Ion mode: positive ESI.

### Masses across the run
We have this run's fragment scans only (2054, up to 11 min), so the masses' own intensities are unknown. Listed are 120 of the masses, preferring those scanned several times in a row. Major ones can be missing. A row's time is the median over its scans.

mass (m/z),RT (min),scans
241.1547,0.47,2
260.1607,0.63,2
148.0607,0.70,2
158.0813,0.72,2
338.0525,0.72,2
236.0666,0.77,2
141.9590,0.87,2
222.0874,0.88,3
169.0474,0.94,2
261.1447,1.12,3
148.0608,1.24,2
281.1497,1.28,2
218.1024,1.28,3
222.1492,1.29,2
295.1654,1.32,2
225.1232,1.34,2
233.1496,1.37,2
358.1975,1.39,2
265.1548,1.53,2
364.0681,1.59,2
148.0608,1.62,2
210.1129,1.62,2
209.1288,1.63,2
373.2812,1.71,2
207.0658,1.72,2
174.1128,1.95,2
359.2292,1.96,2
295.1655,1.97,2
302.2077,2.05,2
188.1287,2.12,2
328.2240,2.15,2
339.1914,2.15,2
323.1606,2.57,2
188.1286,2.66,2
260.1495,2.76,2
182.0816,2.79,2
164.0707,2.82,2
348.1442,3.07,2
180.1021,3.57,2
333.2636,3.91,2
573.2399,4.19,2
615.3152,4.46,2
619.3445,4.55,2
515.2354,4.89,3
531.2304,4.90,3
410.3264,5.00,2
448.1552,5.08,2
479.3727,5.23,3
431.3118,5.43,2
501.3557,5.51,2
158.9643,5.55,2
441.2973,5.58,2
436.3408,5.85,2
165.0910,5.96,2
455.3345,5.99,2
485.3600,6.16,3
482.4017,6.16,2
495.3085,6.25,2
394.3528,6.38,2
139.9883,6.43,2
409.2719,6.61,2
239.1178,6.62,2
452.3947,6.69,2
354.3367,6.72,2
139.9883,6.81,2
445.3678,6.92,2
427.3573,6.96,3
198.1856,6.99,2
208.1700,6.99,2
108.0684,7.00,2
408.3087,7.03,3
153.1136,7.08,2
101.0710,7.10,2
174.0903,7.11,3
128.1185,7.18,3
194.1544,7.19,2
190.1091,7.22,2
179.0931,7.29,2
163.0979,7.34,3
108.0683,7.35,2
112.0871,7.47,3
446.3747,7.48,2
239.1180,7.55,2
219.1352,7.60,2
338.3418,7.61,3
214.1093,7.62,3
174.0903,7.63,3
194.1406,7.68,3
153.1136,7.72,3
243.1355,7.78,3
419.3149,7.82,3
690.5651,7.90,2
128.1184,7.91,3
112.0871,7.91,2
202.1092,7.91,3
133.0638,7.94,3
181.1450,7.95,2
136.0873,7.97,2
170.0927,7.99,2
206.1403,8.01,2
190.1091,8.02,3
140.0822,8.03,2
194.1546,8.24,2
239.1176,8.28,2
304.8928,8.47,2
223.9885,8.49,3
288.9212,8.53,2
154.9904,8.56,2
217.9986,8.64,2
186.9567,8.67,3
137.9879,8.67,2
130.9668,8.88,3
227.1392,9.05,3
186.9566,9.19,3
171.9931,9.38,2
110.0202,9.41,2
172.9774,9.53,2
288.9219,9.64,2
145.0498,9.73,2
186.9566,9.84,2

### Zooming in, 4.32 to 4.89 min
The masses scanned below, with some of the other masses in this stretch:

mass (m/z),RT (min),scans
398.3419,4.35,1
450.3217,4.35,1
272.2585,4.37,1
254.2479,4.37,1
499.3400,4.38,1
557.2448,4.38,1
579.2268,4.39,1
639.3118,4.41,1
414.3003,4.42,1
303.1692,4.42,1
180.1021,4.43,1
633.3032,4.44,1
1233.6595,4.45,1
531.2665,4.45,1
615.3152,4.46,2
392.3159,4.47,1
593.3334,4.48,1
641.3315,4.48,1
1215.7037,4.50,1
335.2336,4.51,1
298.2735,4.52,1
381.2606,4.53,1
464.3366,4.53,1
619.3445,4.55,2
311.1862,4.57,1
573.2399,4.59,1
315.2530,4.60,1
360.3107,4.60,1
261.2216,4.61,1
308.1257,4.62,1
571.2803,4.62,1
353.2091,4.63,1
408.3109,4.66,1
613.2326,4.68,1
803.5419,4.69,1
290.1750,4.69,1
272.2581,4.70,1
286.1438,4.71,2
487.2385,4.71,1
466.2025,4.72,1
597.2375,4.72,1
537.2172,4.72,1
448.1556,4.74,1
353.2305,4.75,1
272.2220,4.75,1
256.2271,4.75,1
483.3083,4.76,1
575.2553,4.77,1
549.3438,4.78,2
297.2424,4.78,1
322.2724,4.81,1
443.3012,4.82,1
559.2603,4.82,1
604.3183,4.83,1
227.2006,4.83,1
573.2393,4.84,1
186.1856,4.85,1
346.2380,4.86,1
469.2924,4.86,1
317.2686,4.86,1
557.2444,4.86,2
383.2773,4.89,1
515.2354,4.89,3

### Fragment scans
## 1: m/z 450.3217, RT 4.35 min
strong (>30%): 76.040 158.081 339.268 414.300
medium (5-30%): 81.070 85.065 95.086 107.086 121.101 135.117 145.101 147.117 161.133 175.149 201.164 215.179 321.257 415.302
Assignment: Tentative: Glycoursodeoxycholic acid (C26H43NO5, [M+H]+), C1CC2C(C(O)CC3CC(O)CCC32C)C2CCC(C(C)CCC(=O)NCC(=O)O)C12C, or a close isomer.
Peaks: m/z 414.300 C26H40NO3+ (2 H2O lost); m/z 339.268 C24H35O+; m/z 321.257 C24H33+; m/z 215.179 C16H23+; m/z 201.164 C15H21+; m/z 175.149 C13H19+; m/z 161.133 C12H17+; m/z 158.081 C7H12NO3+; m/z 147.117 C11H15+; m/z 145.101 C11H13+; m/z 135.117 C10H15+; m/z 121.101 C9H13+; m/z 107.086 C8H11+; m/z 95.086 C7H11+; m/z 85.065 C5H9O+; m/z 81.070 C6H9+; m/z 76.040 C2H6NO2+

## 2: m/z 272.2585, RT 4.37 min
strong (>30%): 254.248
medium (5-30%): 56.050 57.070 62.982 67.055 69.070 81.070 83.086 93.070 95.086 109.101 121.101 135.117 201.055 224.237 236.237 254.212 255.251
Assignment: C16H34NO2+; most likely C16H33NO2 as [M+H]+. No structure assigned. Estimated probability 0.95.
Peaks: m/z 254.248 C16H32NO+ (H2O lost); m/z 236.237 C16H30N+ (2 H2O lost); m/z 224.237 C15H30N+ (CH4O2 lost); m/z 135.117 C10H15+; m/z 121.101 C9H13+; m/z 109.101 C8H13+; m/z 95.086 C7H11+; m/z 93.070 C7H9+; m/z 83.086 C6H11+; m/z 81.070 C6H9+; m/z 69.070 C5H9+; m/z 67.055 C5H7+; m/z 57.070 C4H9+; m/z 56.050 C3H6N+

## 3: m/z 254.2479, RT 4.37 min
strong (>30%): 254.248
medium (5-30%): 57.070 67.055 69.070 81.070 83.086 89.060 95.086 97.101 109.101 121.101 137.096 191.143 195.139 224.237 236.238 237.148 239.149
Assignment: Elutes with scan 2, and the two masses fit one molecule, C16H33NO2, as [M+H]+ there and [M+H-H2O]+ here. The ion is then C16H32NO+.
Peaks: m/z 254.248 C16H32NO+ (precursor); m/z 236.238 C16H30N+ (H2O lost); m/z 224.237 C15H30N+ (CH2O lost); m/z 137.096 C9H13O+; m/z 121.101 C9H13+; m/z 109.101 C8H13+; m/z 97.101 C7H13+; m/z 95.086 C7H11+; m/z 83.086 C6H11+; m/z 81.070 C6H9+; m/z 69.070 C5H9+; m/z 67.055 C5H7+; m/z 57.070 C4H9+

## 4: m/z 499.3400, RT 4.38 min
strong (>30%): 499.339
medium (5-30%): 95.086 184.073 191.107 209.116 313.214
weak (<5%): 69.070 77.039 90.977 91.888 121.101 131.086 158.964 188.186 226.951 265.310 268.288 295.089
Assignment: By mass alone: 131.086 C10H11+, 121.101 C9H13+, 95.086 C7H11+, 77.039 C6H5+, 69.070 C5H9+. Formula candidates: C29H48NaO5+ 0.17. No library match.

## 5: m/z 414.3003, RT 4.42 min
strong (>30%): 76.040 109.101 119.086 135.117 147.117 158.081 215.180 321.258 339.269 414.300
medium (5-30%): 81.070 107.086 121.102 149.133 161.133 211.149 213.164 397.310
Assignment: Comes out with scan 1, and together they fit one molecule, C26H43NO5, as [M+H]+ there and [M+H-2H2O]+ here. So this ion is probably C26H40NO3+.
Peaks: m/z 414.300 C26H40NO3+ (precursor); m/z 339.269 C24H35O+ (C2H5NO2 lost); m/z 321.258 C24H33+ (C2H7NO3 lost); m/z 215.180 C16H23+; m/z 213.164 C16H21+; m/z 211.149 C16H19+; m/z 161.133 C12H17+; m/z 158.081 C7H12NO3+; m/z 149.133 C11H17+; m/z 147.117 C11H15+; m/z 135.117 C10H15+; m/z 121.102 C9H13+; m/z 119.086 C9H11+; m/z 109.101 C8H13+; m/z 107.086 C8H11+; m/z 81.070 C6H9+; m/z 76.040 C2H6NO2+

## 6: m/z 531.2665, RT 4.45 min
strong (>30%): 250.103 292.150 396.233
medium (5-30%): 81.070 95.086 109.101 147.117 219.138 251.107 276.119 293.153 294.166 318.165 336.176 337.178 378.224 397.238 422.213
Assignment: C32H36FN2O4+; most likely C32H35FN2O4 as [M+H]+. No structure assigned. Estimated probability 0.90.
Possible structures for C32H35FN2O4 [M+H]+ (probability): CC(O)CC(O)CCn1c(-c2ccc(F)cc2)c(-c2ccccc2)c(C(=O)Nc2ccc(O)cc2)c1C(C)C (in silico), p=0.13; CC(O)CC(O)CCn1c(-c2ccc(F)cc2)c(-c2ccccc2)c(C(=O)Nc2ccccc2O)c1C(C)C (in silico), p=0.07; not listed, p=0.80
Peaks: m/z 378.224 C25H29FNO+; m/z 318.165 C22H21FN+; m/z 294.166 C20H21FN+; m/z 292.150 C20H19FN+; m/z 276.119 C19H15FN+; m/z 250.103 C17H13FN+; m/z 219.138 C14H19O2+; m/z 147.117 C11H15+; m/z 109.101 C8H13+; m/z 95.086 C7H11+; m/z 81.070 C6H9+

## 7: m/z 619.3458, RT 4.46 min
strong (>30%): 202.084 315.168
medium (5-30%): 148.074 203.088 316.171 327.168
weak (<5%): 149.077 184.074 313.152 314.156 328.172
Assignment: [M+Na]+ of C33H48N4O6, probably Stercobilinogen, CCC1C(=O)NC(Cc2[nH]c(Cc3[nH]c(CC4NC(=O)C(C)C4CC)c(C)c3CCC(=O)O)c(CCC(=O)O)c2C)C1C. Estimated probability 0.77.
Possible structures for C33H48N4O6 [M+Na]+ (probability): Stercobilinogen, CCC1C(=O)NC(Cc2[nH]c(Cc3[nH]c(CC4NC(=O)C(C)C4CC)c(C)c3CCC(=O)O)c(CCC(=O)O)c2C)C1C, p=0.77; not listed, p=0.23
Peaks: m/z 202.084 C10H13NNaO2+; m/z 148.074 C7H11NNaO+

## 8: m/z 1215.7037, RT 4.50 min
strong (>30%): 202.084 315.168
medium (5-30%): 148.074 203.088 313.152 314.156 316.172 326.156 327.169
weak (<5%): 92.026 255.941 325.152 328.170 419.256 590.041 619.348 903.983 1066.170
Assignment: Elutes with scan 7, and together they fit one molecule, C33H48N4O6, as [M+Na]+ there and [2M+Na]+ here. That would make the ion C66H96N8NaO12+.
Peaks: m/z 148.074 C7H11NNaO+

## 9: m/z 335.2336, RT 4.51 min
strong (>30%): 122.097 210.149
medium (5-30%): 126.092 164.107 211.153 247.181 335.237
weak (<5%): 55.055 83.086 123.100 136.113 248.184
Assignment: By mass alone: 164.107 C10H14NO+, 126.092 C7H12NO+, 122.097 C8H12N+. Formula candidates: C19H31N2O3+ 0.32. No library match.

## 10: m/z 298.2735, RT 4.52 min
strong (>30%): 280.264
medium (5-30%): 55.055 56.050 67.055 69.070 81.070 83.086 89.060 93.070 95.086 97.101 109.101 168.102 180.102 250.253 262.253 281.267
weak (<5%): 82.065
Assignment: Level 3: related to SPB 17:1;O2, with +C (+12.0000 Da). So [M+H]+ of C18H35NO2. The formula is firmer than the structure.
Peaks: m/z 280.264 C18H34NO+ (H2O lost); m/z 262.253 C18H32N+ (2 H2O lost); m/z 250.253 C17H32N+ (CH4O2 lost); m/z 109.101 C8H13+; m/z 97.101 C7H13+; m/z 95.086 C7H11+; m/z 93.070 C7H9+; m/z 83.086 C6H11+; m/z 82.065 C5H8N+; m/z 81.070 C6H9+; m/z 69.070 C5H9+; m/z 67.055 C5H7+; m/z 56.050 C3H6N+; m/z 55.055 C4H7+

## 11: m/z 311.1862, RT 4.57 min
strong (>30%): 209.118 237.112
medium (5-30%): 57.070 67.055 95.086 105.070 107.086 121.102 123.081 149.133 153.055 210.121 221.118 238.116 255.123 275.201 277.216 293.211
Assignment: C17H27O5+; most likely C17H26O5 as [M+H]+. No structure assigned. Estimated probability 0.84.
Peaks: m/z 255.123 C13H19O5+ (C4H8 lost); m/z 237.112 C13H17O4+ (C4H10O lost); m/z 221.118 C13H17O3+ (C4H10O2 lost); m/z 209.118 C12H17O3+; m/z 153.055 C8H9O3+; m/z 149.133 C11H17+; m/z 123.081 C8H11O+; m/z 121.102 C9H13+; m/z 107.086 C8H11+; m/z 105.070 C8H9+; m/z 95.086 C7H11+; m/z 67.055 C5H7+; m/z 57.070 C4H9+

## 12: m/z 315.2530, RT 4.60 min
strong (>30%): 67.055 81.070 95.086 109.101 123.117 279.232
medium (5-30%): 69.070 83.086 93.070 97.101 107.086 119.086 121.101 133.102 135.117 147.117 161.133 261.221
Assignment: C18H35O4+; most likely C18H34O4 as [M+H]+. No structure assigned. Estimated probability 0.80.
Possible structures for C18H34O4 [M+H]+ (probability): 18-hydroxy-(9,10)-epoxy-octadecanoate, O=C(O)CCCCCCCC1OC1CCCCCCCCO, p=0.10; not listed, p=0.90
Peaks: m/z 279.232 C18H31O2+ (2 H2O lost); m/z 261.221 C18H29O+ (3 H2O lost); m/z 161.133 C12H17+; m/z 147.117 C11H15+; m/z 135.117 C10H15+; m/z 133.102 C10H13+; m/z 123.117 C9H15+; m/z 121.101 C9H13+; m/z 119.086 C9H11+; m/z 109.101 C8H13+; m/z 107.086 C8H11+; m/z 97.101 C7H13+; m/z 95.086 C7H11+; m/z 93.070 C7H9+; m/z 83.086 C6H11+; m/z 81.070 C6H9+; m/z 69.070 C5H9+; m/z 67.055 C5H7+

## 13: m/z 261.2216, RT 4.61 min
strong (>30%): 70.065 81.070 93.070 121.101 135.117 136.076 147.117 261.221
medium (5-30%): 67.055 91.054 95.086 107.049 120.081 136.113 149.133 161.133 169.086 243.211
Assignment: Neutral losses: H2O to 243.211. By mass alone: 161.133 C12H17+, 149.133 C11H17+, 147.117 C11H15+, 135.117 C10H15+, 121.101 C9H13+, 107.049 C7H7O+, 95.086 C7H11+, 93.070 C7H9+, 91.054 C7H7+, 81.070 C6H9+, 67.055 C5H7+. No confident formula. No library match.

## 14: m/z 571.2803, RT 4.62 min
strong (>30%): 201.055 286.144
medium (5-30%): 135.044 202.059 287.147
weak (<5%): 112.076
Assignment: Ion formula C34H39N2O6+; adduct and structure open. Estimated probability 1.00. Class: Benzodioxoles.
Peaks: m/z 286.144 C17H20NO3+; m/z 201.055 C12H9O3+; m/z 135.044 C8H7O2+

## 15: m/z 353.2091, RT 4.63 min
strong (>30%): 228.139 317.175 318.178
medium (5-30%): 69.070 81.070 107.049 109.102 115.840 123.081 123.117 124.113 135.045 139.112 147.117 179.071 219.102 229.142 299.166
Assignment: Appears at about the same time as scan 12, and the two masses fit one molecule, C18H34O4, as [M+H]+ there and [M+K]+ here. Going by this scan only: By mass alone: 147.117 C11H15+, 139.112 C9H15O+, 124.113 C8H14N+, 123.117 C9H15+, 123.081 C8H11O+, 109.102 C8H13+, 107.049 C7H7O+, 81.070 C6H9+, 69.070 C5H9+. No confident formula. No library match.

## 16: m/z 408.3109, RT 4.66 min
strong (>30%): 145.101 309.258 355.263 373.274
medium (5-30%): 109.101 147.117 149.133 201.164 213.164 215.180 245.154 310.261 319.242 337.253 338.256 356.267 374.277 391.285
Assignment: Level 3: C24H38O4 | [M+NH4]+ | 12-Ketolithocholic acid or isomer | CC(CCC(=O)O)C1CCC2C3CCC4CC(O)CCC4(C)C3CC(=O)C12C. Belongs to Lipids and lipid-like molecules > Steroids and steroid derivatives.
Peaks: m/z 391.285 C24H39O4+ (NH3 lost); m/z 373.274 C24H37O3+ (H2O + NH3 lost); m/z 355.263 C24H35O2+ (2 H2O + NH3 lost); m/z 337.253 C24H33O+; m/z 309.258 C23H33+; m/z 215.180 C16H23+; m/z 213.164 C16H21+; m/z 201.164 C15H21+; m/z 149.133 C11H17+; m/z 147.117 C11H15+; m/z 145.101 C11H13+; m/z 109.101 C8H13+

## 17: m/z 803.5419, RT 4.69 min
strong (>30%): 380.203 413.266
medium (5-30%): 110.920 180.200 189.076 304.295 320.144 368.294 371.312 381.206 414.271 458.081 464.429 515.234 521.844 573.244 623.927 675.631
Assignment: Appears at about the same time as scan 16, and together they fit one molecule, C24H38O4, as [M+NH4]+ there and [2M+Na]+ here. So this ion is probably C48H76NaO8+.
Peaks: m/z 413.266 C24H38NaO4+; m/z 189.076 C8H13O5+

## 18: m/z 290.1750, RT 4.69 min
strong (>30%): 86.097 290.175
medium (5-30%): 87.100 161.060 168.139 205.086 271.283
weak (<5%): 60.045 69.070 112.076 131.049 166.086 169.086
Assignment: [M+H]+, C17H23NO3, O=C(CCCCc1ccc2c(c1)OCO2)N1CCCCC1, Tetrahydropiperine [level 2]. Class: Organoheterocyclic compounds > Benzodioxoles.
Peaks: m/z 290.175 C17H24NO3+ (precursor); m/z 205.086 C12H13O3+ (*C(=O)CCCCc1ccc2c(c1)OCO2); m/z 168.139 C10H18NO+ (*CCCCC(=O)N1CCCCC1); m/z 161.060 C10H9O2+; m/z 131.049 C9H7O+; m/z 112.076 C6H10NO+ (*C(=O)N1CCCCC1); m/z 86.097 C5H12N+ (*N1CCCCC1); m/z 69.070 C5H9+

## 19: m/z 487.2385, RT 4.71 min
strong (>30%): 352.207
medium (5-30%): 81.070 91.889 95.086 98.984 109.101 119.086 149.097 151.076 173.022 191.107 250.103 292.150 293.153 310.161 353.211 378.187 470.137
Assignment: By mass alone: 149.097 C10H13O+, 119.086 C9H11+, 109.101 C8H13+, 95.086 C7H11+, 81.070 C6H9+. No confident formula. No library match.

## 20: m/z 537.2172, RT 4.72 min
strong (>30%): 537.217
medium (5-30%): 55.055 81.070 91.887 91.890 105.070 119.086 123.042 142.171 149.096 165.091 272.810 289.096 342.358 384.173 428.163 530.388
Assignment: C31H31FN2NaO4+; most likely C31H31FN2O4 as [M+Na]+. No structure assigned. This ion alone may not settle the call. Estimated probability 0.79.
Peaks: m/z 537.217 C31H31FN2NaO4+ (precursor); m/z 165.091 C10H13O2+; m/z 149.096 C10H13O+; m/z 123.042 C5H8NaO2+; m/z 119.086 C9H11+; m/z 81.070 C6H9+; m/z 55.055 C4H7+

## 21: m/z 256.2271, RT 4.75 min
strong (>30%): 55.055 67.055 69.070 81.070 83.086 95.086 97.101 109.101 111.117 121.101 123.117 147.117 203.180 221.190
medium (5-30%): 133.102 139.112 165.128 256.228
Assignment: Ion formula C15H30NO2+; adduct and structure open. Estimated probability 1.00.
Peaks: m/z 256.228 C15H30NO2+ (precursor); m/z 221.190 C15H25O+ (H2O + NH3 lost); m/z 203.180 C15H23+ (2 H2O + NH3 lost); m/z 139.112 C9H15O+; m/z 133.102 C10H13+; m/z 123.117 C9H15+; m/z 121.101 C9H13+; m/z 111.117 C8H15+; m/z 109.101 C8H13+; m/z 97.101 C7H13+; m/z 95.086 C7H11+; m/z 83.086 C6H11+; m/z 81.070 C6H9+; m/z 69.070 C5H9+; m/z 67.055 C5H7+; m/z 55.055 C4H7+

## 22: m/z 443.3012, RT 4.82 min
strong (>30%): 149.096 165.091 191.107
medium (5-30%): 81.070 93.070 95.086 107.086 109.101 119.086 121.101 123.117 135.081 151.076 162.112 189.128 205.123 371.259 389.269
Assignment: Neutral losses: 3 H2O to 389.269. Formula candidates: C24H43O7+ 0.84. Top candidate: [M+H]+ of C24H42O7. Under C24H43O7+: fragment formulas: 389.269 C24H37O4+, 371.259 C24H35O3+, 205.123 C13H17O2+, 191.107 C12H15O2+, 189.128 C13H17O+, 165.091 C10H13O2+, 151.076 C9H11O2+, 149.096 C10H13O+, 135.081 C9H11O+, 123.117 C9H15+, 121.101 C9H13+, 119.086 C9H11+, 109.101 C8H13+, 107.086 C8H11+, 95.086 C7H11+, 93.070 C7H9+, 81.070 C6H9+. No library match.

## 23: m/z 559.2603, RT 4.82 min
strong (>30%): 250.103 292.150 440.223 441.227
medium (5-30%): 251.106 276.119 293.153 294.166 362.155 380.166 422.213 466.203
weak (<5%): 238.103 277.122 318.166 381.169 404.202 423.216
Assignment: C33H36FN2O5+; most likely C33H35FN2O5 as [M+H]+. No structure assigned. Estimated probability 1.00.
Peaks: m/z 318.166 C22H21FN+; m/z 294.166 C20H21FN+; m/z 292.150 C20H19FN+; m/z 276.119 C19H15FN+; m/z 250.103 C17H13FN+

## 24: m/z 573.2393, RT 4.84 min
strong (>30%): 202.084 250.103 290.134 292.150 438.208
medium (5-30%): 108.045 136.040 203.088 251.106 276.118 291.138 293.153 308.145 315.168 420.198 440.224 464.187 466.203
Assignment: C33H34FN2O6+; most likely C33H33FN2O6 as [M+H]+. No structure assigned. Estimated probability 0.96. Class: Pyrroles.
Peaks: m/z 292.150 C20H19FN+; m/z 290.134 C20H17FN+; m/z 276.118 C19H15FN+; m/z 250.103 C17H13FN+; m/z 108.045 C6H6NO+

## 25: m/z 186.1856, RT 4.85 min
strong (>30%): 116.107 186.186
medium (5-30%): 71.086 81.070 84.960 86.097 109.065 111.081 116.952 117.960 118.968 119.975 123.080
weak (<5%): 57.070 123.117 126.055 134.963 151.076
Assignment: C11H24NO+; most likely C11H23NO as [M+H]+. No structure assigned. Estimated probability 0.91.
Possible structures for C11H23NO [M+H]+ (probability): N-isopentyl-4-methylpentanamide, CC(C)CCNC(=O)CCC(C)C, p=0.06; CCC(C)CNC(=O)C(C)C(C)C (in silico), p=0.06; not listed, p=0.88
Peaks: m/z 186.186 C11H24NO+ (precursor); m/z 123.117 C9H15+; m/z 116.107 C6H14NO+ (C5H10 lost); m/z 86.097 C5H12N+; m/z 81.070 C6H9+; m/z 71.086 C5H11+; m/z 57.070 C4H9+

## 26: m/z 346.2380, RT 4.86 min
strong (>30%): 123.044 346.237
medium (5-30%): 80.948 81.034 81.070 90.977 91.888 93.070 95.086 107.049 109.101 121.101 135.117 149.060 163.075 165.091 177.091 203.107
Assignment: Ion formula C21H32NO3+; adduct and structure open. Estimated probability 0.98.
Peaks: m/z 346.237 C21H32NO3+ (precursor); m/z 203.107 C13H15O2+; m/z 177.091 C11H13O2+; m/z 165.091 C10H13O2+; m/z 163.075 C10H11O2+; m/z 149.060 C9H9O2+; m/z 135.117 C10H15+; m/z 123.044 C7H7O2+; m/z 121.101 C9H13+; m/z 109.101 C8H13+; m/z 107.049 C7H7O+; m/z 95.086 C7H11+; m/z 93.070 C7H9+; m/z 81.070 C6H9+; m/z 81.034 C5H5O+

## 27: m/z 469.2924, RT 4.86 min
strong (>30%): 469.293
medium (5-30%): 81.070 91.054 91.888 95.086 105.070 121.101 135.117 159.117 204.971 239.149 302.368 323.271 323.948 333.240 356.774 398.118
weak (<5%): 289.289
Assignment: C27H42NaO5+; most likely C27H42O5 as [M+Na]+. No structure assigned. This ion alone may not settle the call. Estimated probability 0.78.
Peaks: m/z 469.293 C27H42NaO5+ (precursor); m/z 333.240 C19H34NaO3+; m/z 289.289 C21H37+; m/z 159.117 C12H15+; m/z 135.117 C10H15+; m/z 121.101 C9H13+; m/z 105.070 C8H9+; m/z 95.086 C7H11+; m/z 91.054 C7H7+; m/z 81.070 C6H9+

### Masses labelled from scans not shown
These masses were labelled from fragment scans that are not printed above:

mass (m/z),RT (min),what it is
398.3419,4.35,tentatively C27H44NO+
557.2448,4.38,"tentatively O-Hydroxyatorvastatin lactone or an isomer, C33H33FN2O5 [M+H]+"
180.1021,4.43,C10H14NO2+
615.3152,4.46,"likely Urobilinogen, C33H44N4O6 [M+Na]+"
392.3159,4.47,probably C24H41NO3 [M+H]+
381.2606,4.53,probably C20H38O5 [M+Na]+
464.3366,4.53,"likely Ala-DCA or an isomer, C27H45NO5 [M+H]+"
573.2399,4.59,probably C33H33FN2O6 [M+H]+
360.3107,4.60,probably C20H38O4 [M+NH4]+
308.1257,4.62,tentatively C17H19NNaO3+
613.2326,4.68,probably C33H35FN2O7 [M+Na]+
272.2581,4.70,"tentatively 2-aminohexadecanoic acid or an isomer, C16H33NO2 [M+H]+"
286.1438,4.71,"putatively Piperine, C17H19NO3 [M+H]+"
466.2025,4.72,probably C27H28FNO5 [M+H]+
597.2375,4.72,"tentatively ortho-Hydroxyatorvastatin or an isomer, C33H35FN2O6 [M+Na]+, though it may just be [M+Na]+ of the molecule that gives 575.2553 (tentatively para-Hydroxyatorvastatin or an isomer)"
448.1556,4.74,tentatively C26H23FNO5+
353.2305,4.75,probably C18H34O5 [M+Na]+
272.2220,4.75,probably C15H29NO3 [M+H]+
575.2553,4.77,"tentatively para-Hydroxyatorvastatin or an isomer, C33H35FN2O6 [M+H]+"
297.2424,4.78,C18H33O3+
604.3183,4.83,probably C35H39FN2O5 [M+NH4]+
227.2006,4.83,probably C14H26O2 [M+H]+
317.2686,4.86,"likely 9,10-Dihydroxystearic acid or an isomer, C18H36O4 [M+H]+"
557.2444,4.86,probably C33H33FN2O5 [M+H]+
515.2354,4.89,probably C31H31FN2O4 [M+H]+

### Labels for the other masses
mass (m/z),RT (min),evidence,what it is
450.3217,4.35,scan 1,"tentatively Glycoursodeoxycholic acid or an isomer, C26H43NO5 [M+H]+"
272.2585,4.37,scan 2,probably C16H33NO2 [M+H]+
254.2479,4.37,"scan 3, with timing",probably [M+H-H2O]+ of the molecule that gives 272.2585 (C16H33NO2)
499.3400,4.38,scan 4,not assigned
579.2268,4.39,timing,probably [M+Na]+ of the molecule that gives 557.2448 (tentatively O-Hydroxyatorvastatin lactone or an isomer)
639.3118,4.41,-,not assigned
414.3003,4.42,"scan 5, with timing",probably [M+H-2H2O]+ of the molecule that gives 450.3217 (tentatively Glycoursodeoxycholic acid or an isomer)
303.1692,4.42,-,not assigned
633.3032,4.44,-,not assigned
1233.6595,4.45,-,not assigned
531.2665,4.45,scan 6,probably C32H35FN2O4 [M+H]+
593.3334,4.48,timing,probably [M+H]+ of the molecule that gives 615.3152 (likely Urobilinogen)
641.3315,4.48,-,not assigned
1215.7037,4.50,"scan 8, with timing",probably [2M+Na]+ of the molecule that gives 619.3445 (likely Stercobilinogen)
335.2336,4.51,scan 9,not assigned
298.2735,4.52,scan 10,probably C18H35NO2 [M+H]+
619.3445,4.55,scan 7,"likely Stercobilinogen, C33H48N4O6 [M+Na]+"
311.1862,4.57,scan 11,probably C17H26O5 [M+H]+
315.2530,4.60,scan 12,probably C18H34O4 [M+H]+
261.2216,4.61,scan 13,not assigned
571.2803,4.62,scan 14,C34H39N2O6+
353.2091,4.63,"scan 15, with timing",probably [M+K]+ of the molecule that gives 315.2530 (C18H34O4)
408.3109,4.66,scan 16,"tentatively 12-Ketolithocholic acid or an isomer, C24H38O4 [M+NH4]+"
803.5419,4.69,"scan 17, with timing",probably [2M+Na]+ of the molecule that gives 408.3109 (tentatively 12-Ketolithocholic acid or an isomer)
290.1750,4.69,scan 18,"putatively Tetrahydropiperine, C17H23NO3 [M+H]+"
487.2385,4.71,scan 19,not assigned
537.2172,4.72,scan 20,probably C31H31FN2O4 [M+Na]+
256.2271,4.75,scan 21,C15H30NO2+
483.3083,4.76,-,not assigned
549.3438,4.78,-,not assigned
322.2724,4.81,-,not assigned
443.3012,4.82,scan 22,not assigned
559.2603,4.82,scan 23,probably C33H35FN2O5 [M+H]+
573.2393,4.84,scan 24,probably C33H33FN2O6 [M+H]+
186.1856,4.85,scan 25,probably C11H23NO [M+H]+
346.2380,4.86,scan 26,C21H32NO3+
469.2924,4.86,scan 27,probably C27H42O5 [M+Na]+
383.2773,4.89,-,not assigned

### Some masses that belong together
- At 4.35 min, 2 masses probably come from one molecule, tentatively Glycoursodeoxycholic acid or an isomer (C26H43NO5): 450.3217 [M+H]+ and 414.3003 [M+H-2H2O]+.
- At 4.37 min, 2 masses probably come from one molecule, C16H33NO2: 272.2585 [M+H]+ and 254.2479 [M+H-H2O]+.
- At 4.38 min, 2 masses probably come from one molecule, tentatively O-Hydroxyatorvastatin lactone or an isomer (C33H33FN2O5): 557.2448 [M+H]+ and 579.2268 [M+Na]+.
- At 4.46 min, 2 masses probably come from one molecule, likely Urobilinogen (C33H44N4O6): 615.3152 [M+Na]+ and 593.3334 [M+H]+.
- At 4.55 min, 2 masses probably come from one molecule, likely Stercobilinogen (C33H48N4O6): 619.3445 [M+Na]+ and 1215.7037 [2M+Na]+.
- At 4.60 min, 2 masses probably come from one molecule, C18H34O4: 315.2530 [M+H]+ and 353.2091 [M+K]+.
- At 4.66 min, 2 masses probably come from one molecule, tentatively 12-Ketolithocholic acid or an isomer (C24H38O4): 408.3109 [M+NH4]+ and 803.5419 [2M+Na]+.